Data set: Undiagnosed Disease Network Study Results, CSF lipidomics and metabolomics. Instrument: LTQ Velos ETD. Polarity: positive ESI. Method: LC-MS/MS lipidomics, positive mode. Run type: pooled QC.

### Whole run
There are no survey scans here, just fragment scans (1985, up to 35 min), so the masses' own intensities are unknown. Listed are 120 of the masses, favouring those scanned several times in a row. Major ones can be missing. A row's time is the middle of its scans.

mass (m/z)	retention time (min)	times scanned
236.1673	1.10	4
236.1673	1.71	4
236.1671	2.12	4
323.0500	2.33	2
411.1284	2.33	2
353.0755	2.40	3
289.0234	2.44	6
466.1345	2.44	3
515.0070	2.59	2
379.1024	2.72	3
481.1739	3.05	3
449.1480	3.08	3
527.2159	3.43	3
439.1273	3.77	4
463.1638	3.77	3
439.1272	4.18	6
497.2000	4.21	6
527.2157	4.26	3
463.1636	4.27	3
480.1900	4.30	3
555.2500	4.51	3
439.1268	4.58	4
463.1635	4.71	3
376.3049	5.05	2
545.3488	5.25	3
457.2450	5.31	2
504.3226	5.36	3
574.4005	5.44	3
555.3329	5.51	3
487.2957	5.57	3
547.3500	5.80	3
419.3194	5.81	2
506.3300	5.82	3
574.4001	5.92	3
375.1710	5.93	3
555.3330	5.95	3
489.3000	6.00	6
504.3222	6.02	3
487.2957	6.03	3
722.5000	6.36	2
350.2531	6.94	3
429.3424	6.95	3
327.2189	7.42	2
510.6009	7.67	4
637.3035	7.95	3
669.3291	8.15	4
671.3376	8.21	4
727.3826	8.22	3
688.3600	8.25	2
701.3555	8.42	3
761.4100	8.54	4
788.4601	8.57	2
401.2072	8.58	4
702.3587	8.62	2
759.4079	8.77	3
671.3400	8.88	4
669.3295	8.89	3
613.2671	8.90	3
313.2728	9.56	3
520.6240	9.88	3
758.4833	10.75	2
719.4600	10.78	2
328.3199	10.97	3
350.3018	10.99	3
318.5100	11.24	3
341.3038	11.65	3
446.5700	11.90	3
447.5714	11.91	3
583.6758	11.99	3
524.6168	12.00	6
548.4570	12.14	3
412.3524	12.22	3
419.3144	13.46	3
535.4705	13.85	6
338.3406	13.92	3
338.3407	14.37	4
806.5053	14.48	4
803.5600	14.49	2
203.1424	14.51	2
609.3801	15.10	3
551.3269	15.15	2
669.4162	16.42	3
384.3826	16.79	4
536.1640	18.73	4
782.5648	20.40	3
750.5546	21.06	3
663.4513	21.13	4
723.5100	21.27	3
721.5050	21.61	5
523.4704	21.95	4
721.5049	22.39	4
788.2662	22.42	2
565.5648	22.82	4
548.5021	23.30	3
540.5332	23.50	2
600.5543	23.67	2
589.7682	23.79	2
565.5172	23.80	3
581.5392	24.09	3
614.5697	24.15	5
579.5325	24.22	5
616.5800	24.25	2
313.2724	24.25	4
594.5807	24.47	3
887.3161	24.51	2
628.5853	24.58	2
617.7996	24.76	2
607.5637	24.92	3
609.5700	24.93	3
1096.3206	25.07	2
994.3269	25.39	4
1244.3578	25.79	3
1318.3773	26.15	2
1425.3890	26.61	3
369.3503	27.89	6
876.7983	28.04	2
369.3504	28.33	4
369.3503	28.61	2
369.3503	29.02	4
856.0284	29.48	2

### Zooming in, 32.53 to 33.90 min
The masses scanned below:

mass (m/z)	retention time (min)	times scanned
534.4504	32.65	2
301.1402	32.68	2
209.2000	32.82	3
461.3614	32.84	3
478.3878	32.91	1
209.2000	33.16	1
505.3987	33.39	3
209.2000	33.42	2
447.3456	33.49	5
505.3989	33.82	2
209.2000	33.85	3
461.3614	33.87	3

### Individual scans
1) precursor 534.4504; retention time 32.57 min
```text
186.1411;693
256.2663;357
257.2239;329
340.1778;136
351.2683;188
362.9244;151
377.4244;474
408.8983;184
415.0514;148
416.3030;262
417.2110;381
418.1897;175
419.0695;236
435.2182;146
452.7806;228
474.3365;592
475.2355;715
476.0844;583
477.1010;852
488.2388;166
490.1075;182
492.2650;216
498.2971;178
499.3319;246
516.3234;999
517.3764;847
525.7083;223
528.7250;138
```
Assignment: Ion formula probably C33H60NO4+. A better scan would help confirm this.

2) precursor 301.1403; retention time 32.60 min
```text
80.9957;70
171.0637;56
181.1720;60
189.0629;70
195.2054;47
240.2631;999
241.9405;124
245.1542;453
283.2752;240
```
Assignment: Ion formula probably C16H22NaO4+. Another ion of the same compound would help confirm this.

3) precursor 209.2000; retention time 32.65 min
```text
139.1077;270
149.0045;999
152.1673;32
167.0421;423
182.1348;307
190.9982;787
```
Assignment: Reads as siloxane background ion. A better scan would help confirm this. Confidence 0.89.

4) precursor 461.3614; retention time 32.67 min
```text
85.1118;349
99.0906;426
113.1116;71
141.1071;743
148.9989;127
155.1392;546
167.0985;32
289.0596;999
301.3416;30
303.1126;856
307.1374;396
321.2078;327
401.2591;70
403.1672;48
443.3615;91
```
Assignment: Ion formula probably C29H49O4+. A better scan would help confirm this. Much of the strong signal is not assigned to this ion.

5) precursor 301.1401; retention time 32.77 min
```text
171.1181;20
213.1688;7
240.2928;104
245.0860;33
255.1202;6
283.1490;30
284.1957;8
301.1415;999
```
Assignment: The ion is C16H22NaO4+. Another ion of the same compound would help confirm this.

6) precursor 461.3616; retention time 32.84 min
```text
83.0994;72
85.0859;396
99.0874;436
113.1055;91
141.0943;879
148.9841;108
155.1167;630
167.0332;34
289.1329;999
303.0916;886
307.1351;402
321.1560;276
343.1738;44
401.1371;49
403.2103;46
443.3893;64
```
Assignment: Ion formula probably C29H49O4+. A better scan would help confirm this. Much of the strong signal is not assigned to this ion.

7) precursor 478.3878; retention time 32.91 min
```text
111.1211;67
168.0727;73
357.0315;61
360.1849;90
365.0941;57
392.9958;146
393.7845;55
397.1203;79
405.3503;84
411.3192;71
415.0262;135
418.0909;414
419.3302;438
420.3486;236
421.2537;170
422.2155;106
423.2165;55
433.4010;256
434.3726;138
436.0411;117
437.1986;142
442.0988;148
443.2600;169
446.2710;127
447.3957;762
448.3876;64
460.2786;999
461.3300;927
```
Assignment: Ion formula probably C29H52NO4+. A better scan would help confirm this. Much of the strong signal is not assigned to this ion.

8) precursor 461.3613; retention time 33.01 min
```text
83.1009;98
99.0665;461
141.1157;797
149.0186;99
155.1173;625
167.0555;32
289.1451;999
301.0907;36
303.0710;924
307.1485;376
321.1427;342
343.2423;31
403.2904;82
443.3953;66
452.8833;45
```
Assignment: Ion formula probably C29H49O4+. A better scan would help confirm this. Much of the strong signal is not assigned to this ion.

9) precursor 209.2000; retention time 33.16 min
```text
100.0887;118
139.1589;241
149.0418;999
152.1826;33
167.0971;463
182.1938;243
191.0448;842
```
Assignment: Ion formula probably C13H25N2+. A better scan would help confirm this. Much of the strong signal is not assigned to this ion.

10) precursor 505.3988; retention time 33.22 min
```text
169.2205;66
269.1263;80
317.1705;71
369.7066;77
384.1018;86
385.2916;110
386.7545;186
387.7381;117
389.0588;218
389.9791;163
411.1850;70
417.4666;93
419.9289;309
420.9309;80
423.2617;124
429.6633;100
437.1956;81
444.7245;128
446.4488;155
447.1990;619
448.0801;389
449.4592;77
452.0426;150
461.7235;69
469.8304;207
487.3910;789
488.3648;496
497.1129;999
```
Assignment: Ion formula probably C30H53N2O4+.

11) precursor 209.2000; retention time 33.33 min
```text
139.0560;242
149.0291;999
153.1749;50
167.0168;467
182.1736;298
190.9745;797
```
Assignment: Ion formula probably C13H25N2+. A better scan would help confirm this. Much of the strong signal is not assigned to this ion.

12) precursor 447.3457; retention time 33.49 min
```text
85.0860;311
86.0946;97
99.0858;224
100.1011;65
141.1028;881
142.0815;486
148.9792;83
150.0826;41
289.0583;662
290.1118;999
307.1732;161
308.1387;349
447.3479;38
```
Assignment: Ion formula probably C28H47O4+. A better scan would help confirm this. Much of the strong signal is not assigned to this ion.

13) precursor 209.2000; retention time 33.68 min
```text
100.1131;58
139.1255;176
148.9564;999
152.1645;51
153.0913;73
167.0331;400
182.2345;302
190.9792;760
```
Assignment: Reads as siloxane background ion. A better scan would help confirm this. Confidence 0.86.

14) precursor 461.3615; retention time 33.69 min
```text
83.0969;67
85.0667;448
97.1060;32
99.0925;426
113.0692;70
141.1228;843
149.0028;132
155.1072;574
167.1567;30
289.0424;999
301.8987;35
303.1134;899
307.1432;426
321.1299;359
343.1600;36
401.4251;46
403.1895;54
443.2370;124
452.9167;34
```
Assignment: By mass alone: 155.1072 C9H15O2+, 99.0925 C5H11N2+.

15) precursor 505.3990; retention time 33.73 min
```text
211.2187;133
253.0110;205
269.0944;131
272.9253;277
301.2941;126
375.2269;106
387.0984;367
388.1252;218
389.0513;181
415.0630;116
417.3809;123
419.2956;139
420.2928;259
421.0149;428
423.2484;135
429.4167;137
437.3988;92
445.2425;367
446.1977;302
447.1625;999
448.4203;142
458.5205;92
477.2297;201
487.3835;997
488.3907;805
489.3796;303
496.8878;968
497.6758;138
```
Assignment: Ion formula probably C30H53N2O4+. Much of the strong signal is not assigned to this ion.

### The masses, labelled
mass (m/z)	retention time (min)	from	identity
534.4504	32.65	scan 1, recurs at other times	tentatively C33H60NO4+ (perhaps background, or a peak's tail)
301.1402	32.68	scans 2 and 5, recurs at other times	tentatively C16H22NaO4+ (perhaps background, or a peak's tail)
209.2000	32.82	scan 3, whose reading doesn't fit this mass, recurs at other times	unlabelled (perhaps background, or a peak's tail)
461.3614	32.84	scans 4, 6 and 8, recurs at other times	tentatively C29H49O4+ (the spectrum may be mixed) (perhaps background, or a peak's tail)
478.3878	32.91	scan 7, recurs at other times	tentatively C29H52NO4+ (the spectrum may be mixed) (perhaps background, or a peak's tail)
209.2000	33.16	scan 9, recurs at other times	tentatively C13H25N2+ (the spectrum may be mixed) (perhaps background, or a peak's tail)
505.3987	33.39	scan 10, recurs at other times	tentatively C30H53N2O4+ (perhaps background, or a peak's tail)
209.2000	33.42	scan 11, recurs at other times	tentatively C13H25N2+ (the spectrum may be mixed) (perhaps background, or a peak's tail)
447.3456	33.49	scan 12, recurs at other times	tentatively C28H47O4+ (the spectrum may be mixed) (perhaps background, or a peak's tail)
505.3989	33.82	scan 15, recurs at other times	tentatively C30H53N2O4+ (the spectrum may be mixed) (perhaps background, or a peak's tail)
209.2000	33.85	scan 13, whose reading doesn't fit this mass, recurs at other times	unlabelled (perhaps background, or a peak's tail)
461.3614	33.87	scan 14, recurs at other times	unlabelled (perhaps background, or a peak's tail)